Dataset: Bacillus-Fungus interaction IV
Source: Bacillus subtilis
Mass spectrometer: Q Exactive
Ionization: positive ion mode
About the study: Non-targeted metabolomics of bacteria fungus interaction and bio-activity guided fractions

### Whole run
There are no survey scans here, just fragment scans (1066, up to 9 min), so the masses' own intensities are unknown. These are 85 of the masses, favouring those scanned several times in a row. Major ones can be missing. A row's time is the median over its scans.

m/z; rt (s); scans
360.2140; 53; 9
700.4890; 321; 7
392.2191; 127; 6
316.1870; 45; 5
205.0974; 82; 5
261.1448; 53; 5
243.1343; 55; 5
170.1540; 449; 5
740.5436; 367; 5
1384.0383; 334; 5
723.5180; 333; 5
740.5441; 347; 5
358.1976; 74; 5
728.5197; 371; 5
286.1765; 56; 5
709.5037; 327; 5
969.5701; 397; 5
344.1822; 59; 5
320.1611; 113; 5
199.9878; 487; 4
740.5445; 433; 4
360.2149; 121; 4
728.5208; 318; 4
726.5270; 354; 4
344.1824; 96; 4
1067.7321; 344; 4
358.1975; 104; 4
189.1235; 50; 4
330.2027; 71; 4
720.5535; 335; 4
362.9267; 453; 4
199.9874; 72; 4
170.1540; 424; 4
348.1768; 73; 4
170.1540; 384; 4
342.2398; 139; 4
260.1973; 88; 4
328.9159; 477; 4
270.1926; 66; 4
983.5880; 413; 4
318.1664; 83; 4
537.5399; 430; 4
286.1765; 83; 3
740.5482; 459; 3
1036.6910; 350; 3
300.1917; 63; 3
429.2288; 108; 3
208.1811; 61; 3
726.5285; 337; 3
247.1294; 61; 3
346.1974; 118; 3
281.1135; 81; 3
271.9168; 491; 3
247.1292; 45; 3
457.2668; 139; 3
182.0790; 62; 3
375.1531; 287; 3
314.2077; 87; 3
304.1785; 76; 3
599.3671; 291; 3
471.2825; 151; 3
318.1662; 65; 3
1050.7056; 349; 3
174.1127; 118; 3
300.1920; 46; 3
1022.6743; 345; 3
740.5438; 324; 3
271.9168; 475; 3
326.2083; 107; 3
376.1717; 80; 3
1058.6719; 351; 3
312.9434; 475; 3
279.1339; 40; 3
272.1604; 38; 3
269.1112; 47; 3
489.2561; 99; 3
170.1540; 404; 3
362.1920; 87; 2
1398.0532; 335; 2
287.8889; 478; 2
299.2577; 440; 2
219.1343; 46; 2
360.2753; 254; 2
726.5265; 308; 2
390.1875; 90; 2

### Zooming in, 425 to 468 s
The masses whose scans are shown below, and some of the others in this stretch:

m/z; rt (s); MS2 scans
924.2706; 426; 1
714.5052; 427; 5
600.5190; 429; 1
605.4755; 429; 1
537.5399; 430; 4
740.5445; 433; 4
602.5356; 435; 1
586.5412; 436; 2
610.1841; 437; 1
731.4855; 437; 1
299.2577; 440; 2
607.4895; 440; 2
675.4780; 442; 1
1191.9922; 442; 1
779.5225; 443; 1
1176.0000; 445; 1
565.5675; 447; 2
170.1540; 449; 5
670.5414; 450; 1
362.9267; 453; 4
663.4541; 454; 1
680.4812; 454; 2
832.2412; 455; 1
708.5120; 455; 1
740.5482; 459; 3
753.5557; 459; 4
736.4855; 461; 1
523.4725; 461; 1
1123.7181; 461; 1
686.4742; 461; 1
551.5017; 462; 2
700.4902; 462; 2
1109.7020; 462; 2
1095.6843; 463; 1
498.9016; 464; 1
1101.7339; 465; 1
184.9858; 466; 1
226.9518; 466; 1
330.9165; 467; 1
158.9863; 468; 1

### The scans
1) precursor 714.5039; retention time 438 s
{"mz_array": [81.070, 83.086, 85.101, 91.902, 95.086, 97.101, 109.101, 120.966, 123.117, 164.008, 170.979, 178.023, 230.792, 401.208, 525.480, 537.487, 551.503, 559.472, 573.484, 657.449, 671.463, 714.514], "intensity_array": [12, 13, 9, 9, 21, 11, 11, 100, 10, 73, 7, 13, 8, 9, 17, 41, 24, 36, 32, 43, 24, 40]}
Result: The ion is C37H74NNaO8P+. (p = 0.97).
Assigned peaks:
- m/z 671.463 C35H69NaO8P+ (C2H5N lost)
- m/z 657.449 C34H67NaO8P+ (C3H7N lost)
- m/z 573.484 C35H66NaO4+ (C2H8NO4P lost)
- m/z 401.208 C18H35NaO6P+
- m/z 178.023 C3H10NNaO4P+
- m/z 164.008 C2H8NNaO4P+
- m/z 123.117 C9H15+
- m/z 109.101 C8H13+
- m/z 97.101 C7H13+
- m/z 95.086 C7H11+
- m/z 85.101 C6H13+
- m/z 83.086 C6H11+
- m/z 81.070 C6H9+

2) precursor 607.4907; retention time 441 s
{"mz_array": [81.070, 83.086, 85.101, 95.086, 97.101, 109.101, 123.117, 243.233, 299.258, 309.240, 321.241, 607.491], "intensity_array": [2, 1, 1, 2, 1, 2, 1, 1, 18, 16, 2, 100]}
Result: Likely formula C35H68O6 ([M+Na]+, ion C35H68NaO6+). (p = 0.85).
Assigned peaks:
- m/z 607.491 C35H68NaO6+ (precursor)
- m/z 321.241 C18H34NaO3+
- m/z 309.240 C17H34NaO3+
- m/z 299.258 C18H35O3+
- m/z 243.233 C15H31O2+
- m/z 123.117 C9H15+
- m/z 109.101 C8H13+
- m/z 97.101 C7H13+
- m/z 95.086 C7H11+
- m/z 85.101 C6H13+
- m/z 83.086 C6H11+
- m/z 81.070 C6H9+

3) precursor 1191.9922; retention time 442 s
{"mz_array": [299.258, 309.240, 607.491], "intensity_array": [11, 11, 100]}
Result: Elutes with scan 2, and together they fit one molecule, C35H68O6, as [M+Na]+ there and [2M+Na]+ here. That would make the ion C70H136NaO12+.

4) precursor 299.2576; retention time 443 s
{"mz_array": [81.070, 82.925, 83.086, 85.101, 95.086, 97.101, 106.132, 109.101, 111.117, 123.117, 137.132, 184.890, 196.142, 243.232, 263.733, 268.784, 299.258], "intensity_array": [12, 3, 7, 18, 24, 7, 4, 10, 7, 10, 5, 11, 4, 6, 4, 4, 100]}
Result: A weak lead: MG 15:0, C18H36O4, [M+H-H2O]+. (p = 0.61).
Assigned peaks:
- m/z 299.258 C18H35O3+ (precursor)
- m/z 243.232 C15H31O2+ (C3H4O lost)
- m/z 137.132 C10H17+ (C8H18O3 lost)
- m/z 123.117 C9H15+ (C9H20O3 lost)
- m/z 111.117 C8H15+ (C10H20O3 lost)
- m/z 109.101 C8H13+ (C10H22O3 lost)
- m/z 97.101 C7H13+
- m/z 95.086 C7H11+
- m/z 85.101 C6H13+
- m/z 83.086 C6H11+
- m/z 81.070 C6H9+

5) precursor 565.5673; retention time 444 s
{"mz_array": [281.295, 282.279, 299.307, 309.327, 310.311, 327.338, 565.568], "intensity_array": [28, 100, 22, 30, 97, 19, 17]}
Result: Tentatively N-[2-(hexadecanoylamino)ethyl]octadecanamide, CCCCCCCCCCCCCCCCCC(=O)NCCNC(=O)CCCCCCCCCCCCCCC or a related isomer (C36H72N2O2, [M+H]+). (p = 0.64).
Assigned peaks:
- m/z 565.568 C36H73N2O2+ (precursor)
- m/z 327.338 C20H43N2O+
- m/z 310.311 C20H40NO+
- m/z 309.327 C20H41N2+
- m/z 299.307 C18H39N2O+
- m/z 282.279 C18H36NO+
- m/z 281.295 C18H37N2+

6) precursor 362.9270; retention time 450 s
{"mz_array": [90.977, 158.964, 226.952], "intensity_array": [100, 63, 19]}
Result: Likely salt cluster ion. (p = 0.80)

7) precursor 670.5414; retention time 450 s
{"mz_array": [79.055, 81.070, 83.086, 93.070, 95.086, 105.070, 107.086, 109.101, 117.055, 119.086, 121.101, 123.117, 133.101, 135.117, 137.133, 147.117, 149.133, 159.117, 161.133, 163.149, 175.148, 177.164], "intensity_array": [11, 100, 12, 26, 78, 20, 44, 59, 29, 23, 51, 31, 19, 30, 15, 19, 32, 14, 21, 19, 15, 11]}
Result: Likely CC(=O)OCC(COCC=C(C)CCC=C(C)CCC=C(C)CCC=C(C)CCC=C(C)CCC=C(C)CCC=C(C)C)OC(C)=O (C42H68O5, [M+NH4]+). (p = 0.76).
Assigned peaks:
- m/z 177.164 C13H21+
- m/z 175.148 C13H19+
- m/z 163.149 C12H19+
- m/z 161.133 C12H17+
- m/z 159.117 C12H15+
- m/z 149.133 C11H17+
- m/z 147.117 C11H15+
- m/z 137.133 C10H17+ from *CC=C(C)CCC=C(C)C
- m/z 135.117 C10H15+
- m/z 133.101 C10H13+
- m/z 123.117 C9H15+ from *C=C(C)CCC=C(C)C
- m/z 121.101 C9H13+
- m/z 119.086 C9H11+
- m/z 117.055 C5H9O3+
- m/z 109.101 C8H13+
- m/z 107.086 C8H11+
- m/z 105.070 C8H9+
- m/z 95.086 C7H11+
- m/z 93.070 C7H9+
- m/z 83.086 C6H11+ from *CCC=C(C)C
- m/z 81.070 C6H9+
- m/z 79.055 C6H7+
Candidates for C42H68O5 [M+NH4]+, with the chance of each:
- CC(=O)OCC(COCC=C(C)CCC=C(C)CCC=C(C)CCC=C(C)CCC=C(C)CCC=C(C)CCC=C(C)C)OC(C)=O, p=0.76
- something else, p=0.24

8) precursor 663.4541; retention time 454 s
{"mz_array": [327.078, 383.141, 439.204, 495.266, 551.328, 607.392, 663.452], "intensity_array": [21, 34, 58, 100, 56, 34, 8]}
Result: Level 2: Tris(2,4-di-tert-butylphenyl)phosphate | C42H63O4P | [M+H]+ | CC(C)(C)c1ccc(OP(=O)(Oc2ccc(C(C)(C)C)cc2C(C)(C)C)Oc2ccc(C(C)(C)C)cc2C(C)(C)C)c(C(C)(C)C)c1.
Assigned peaks:
- m/z 663.452 C42H64O4P+ (precursor)
- m/z 607.392 C38H56O4P+ (C4H8 lost)
- m/z 551.328 C34H48O4P+ (C8H16 lost)
- m/z 495.266 C30H40O4P+ (C12H24 lost)
- m/z 439.204 C26H32O4P+
- m/z 383.141 C22H24O4P+

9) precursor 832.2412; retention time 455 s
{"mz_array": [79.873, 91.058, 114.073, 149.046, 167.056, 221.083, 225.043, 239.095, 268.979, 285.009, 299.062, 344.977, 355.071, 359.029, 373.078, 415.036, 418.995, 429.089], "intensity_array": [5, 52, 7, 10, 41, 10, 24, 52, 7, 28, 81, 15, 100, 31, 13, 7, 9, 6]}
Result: Likely siloxane background ion. (p = 0.95)

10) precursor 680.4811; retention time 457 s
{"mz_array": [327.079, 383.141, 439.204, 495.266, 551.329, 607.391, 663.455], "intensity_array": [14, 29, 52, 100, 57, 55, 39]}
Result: Elutes with scan 8, and together they fit one molecule, C42H63O4P, as [M+H]+ there and [M+NH4]+ here. Likely Tris(2,4-di-tert-butylphenyl)phosphate, CC(C)(C)c1ccc(OP(=O)(Oc2ccc(C(C)(C)C)cc2C(C)(C)C)Oc2ccc(C(C)(C)C)cc2C(C)(C)C)c(C(C)(C)C)c1 (C42H63O4P, [M+NH4]+). (p = 0.84).
Assigned peaks:
- m/z 663.455 C42H64O4P+ (NH3 lost)
- m/z 607.391 C38H56O4P+ (C4H11N lost)
- m/z 551.329 C34H48O4P+ (C8H19N lost)
- m/z 495.266 C30H40O4P+ (C12H27N lost)
- m/z 439.204 C26H32O4P+
- m/z 383.141 C22H24O4P+
- m/z 327.079 C18H16O4P+
Candidates for C42H63O4P [M+NH4]+, with the chance of each:
- Tris(2,4-di-tert-butylphenyl)phosphate, CC(C)(C)c1ccc(OP(=O)(Oc2ccc(C(C)(C)C)cc2C(C)(C)C)Oc2ccc(C(C)(C)C)cc2C(C)(C)C)c(C(C)(C)C)c1, p=0.84
- something else, p=0.16

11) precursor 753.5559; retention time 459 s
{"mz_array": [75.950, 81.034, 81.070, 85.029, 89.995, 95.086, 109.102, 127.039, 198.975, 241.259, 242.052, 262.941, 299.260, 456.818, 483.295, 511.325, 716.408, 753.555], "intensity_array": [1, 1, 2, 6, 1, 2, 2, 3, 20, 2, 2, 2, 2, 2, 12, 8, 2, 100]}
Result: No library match. Formula: undetermined. Low-mass fragments fit 127.039 C6H7O3+, 109.102 C8H13+, 95.086 C7H11+, 85.029 C4H5O2+, 81.070 C6H9+, 81.034 C5H5O+.

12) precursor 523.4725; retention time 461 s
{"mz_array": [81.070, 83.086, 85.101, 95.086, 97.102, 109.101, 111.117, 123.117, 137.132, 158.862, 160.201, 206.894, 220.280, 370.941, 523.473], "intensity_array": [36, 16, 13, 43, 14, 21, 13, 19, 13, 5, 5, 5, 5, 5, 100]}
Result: Best ion formula, uncertain: C33H63O4+. (p = 0.66).
Assigned peaks:
- m/z 523.473 C33H63O4+ (precursor)
- m/z 137.132 C10H17+
- m/z 123.117 C9H15+
- m/z 111.117 C8H15+
- m/z 109.101 C8H13+
- m/z 97.102 C7H13+
- m/z 95.086 C7H11+
- m/z 85.101 C6H13+
- m/z 83.086 C6H11+
- m/z 81.070 C6H9+

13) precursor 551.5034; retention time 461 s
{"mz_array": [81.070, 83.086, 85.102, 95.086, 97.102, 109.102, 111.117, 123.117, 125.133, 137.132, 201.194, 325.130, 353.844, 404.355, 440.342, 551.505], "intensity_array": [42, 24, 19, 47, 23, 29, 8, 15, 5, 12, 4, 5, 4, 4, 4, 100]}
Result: Best ion formula, uncertain: C35H67O4+. (p = 0.70).
Assigned peaks:
- m/z 551.505 C35H67O4+ (precursor)
- m/z 137.132 C10H17+
- m/z 125.133 C9H17+
- m/z 123.117 C9H15+
- m/z 111.117 C8H15+
- m/z 109.102 C8H13+
- m/z 97.102 C7H13+
- m/z 95.086 C7H11+
- m/z 85.102 C6H13+
- m/z 83.086 C6H11+
- m/z 81.070 C6H9+

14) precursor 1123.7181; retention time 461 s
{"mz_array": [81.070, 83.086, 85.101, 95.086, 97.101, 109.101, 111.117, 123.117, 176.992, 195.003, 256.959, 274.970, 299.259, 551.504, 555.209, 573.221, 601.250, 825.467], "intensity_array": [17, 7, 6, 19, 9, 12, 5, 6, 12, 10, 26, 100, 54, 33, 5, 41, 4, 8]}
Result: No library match. Formula: undetermined. Low-mass fragments fit 123.117 C9H15+, 109.101 C8H13+, 97.101 C7H13+, 95.086 C7H11+, 85.101 C6H13+, 83.086 C6H11+, 81.070 C6H9+.

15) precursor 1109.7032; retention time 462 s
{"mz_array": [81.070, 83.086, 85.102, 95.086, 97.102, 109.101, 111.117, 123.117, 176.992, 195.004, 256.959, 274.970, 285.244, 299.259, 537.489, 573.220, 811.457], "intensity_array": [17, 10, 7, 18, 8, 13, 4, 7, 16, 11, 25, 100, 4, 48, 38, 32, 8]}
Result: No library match. Formula: undetermined. Low-mass fragments fit 123.117 C9H15+, 109.101 C8H13+, 97.102 C7H13+, 95.086 C7H11+, 85.102 C6H13+, 83.086 C6H11+, 81.070 C6H9+.

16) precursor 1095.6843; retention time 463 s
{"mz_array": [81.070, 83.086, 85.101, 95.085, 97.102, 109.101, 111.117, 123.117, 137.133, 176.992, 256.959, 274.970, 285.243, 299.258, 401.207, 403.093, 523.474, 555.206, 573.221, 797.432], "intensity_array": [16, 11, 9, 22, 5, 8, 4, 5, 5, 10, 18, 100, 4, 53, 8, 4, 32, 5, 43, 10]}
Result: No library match. Formula: undetermined. Low-mass fragments fit 137.133 C10H17+, 109.101 C8H13+, 97.102 C7H13+, 95.085 C7H11+, 85.101 C6H13+, 83.086 C6H11+, 81.070 C6H9+.

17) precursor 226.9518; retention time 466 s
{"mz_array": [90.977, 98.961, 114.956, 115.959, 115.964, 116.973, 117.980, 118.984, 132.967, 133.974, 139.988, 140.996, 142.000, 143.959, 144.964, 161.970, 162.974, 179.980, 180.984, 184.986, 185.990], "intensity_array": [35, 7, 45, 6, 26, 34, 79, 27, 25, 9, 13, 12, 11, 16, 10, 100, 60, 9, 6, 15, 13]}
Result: Likely salt cluster ion. (p = 0.80)

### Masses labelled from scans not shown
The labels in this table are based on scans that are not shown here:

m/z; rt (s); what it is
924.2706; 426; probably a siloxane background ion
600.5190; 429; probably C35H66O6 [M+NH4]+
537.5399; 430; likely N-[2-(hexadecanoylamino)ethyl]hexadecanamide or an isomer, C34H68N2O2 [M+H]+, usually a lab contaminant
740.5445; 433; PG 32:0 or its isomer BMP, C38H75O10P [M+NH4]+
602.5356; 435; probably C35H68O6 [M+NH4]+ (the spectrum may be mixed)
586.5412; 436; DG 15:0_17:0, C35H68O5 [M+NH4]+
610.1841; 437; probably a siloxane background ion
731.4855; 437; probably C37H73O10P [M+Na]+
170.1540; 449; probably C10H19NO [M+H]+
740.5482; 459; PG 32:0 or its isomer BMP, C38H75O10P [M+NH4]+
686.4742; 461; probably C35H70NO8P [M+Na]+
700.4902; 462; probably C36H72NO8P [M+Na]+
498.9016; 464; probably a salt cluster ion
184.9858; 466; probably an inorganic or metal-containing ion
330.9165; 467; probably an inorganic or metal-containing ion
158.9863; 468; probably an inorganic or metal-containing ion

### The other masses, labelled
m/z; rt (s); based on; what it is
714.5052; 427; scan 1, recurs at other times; C37H74NNaO8P+ (perhaps background, or a peak's tail)
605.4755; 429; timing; probably [M+Na]+ of the molecule that gives 600.5190 (C35H66O6)
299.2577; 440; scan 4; tentatively MG 15:0, C18H36O4 [M+H-H2O]+
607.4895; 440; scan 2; probably C35H68O6 [M+Na]+
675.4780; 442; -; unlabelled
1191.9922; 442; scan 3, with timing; probably [2M+Na]+ of the molecule that gives 607.4895 (C35H68O6)
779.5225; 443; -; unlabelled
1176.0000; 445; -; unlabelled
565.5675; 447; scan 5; tentatively N-[2-(hexadecanoylamino)ethyl]octadecanamide or an isomer, C36H72N2O2 [M+H]+, usually a lab contaminant
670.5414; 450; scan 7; likely CC(=O)OCC(COCC=C(C)CCC=C(C)CCC=C(C)CCC=C(C)CCC=C(C)CCC=C(C)CCC=C(C)C)OC(C)=O, C42H68O5 [M+NH4]+
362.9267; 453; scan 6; probably a salt cluster ion
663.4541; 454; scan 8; putatively Tris(2,4-di-tert-butylphenyl)phosphate, C42H63O4P [M+H]+, usually a lab contaminant
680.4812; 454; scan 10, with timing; probably [M+NH4]+ of the molecule that gives 663.4541 (putatively Tris(2,4-di-tert-butylphenyl)phosphate), usually a lab contaminant
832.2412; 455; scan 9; probably a siloxane background ion
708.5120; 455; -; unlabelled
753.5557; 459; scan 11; unlabelled
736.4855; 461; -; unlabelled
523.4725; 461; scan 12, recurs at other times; tentatively C33H63O4+ (perhaps background, or a peak's tail)
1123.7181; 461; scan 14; unlabelled
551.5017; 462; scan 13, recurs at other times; tentatively C35H67O4+ (perhaps background, or a peak's tail)
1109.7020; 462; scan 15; unlabelled
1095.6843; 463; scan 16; unlabelled
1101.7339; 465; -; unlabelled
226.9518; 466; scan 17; probably a salt cluster ion

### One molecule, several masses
- At 429 s, 2 masses probably come from one molecule, C35H66O6: 600.5190 [M+NH4]+ and 605.4755 [M+Na]+.
- At 440 s, 2 masses probably come from one molecule, C35H68O6: 607.4895 [M+Na]+ and 1191.9922 [2M+Na]+.
- At 454 s, 2 masses probably come from one molecule, putatively Tris(2,4-di-tert-butylphenyl)phosphate (C42H63O4P), usually a lab contaminant: 663.4541 [M+H]+ and 680.4812 [M+NH4]+.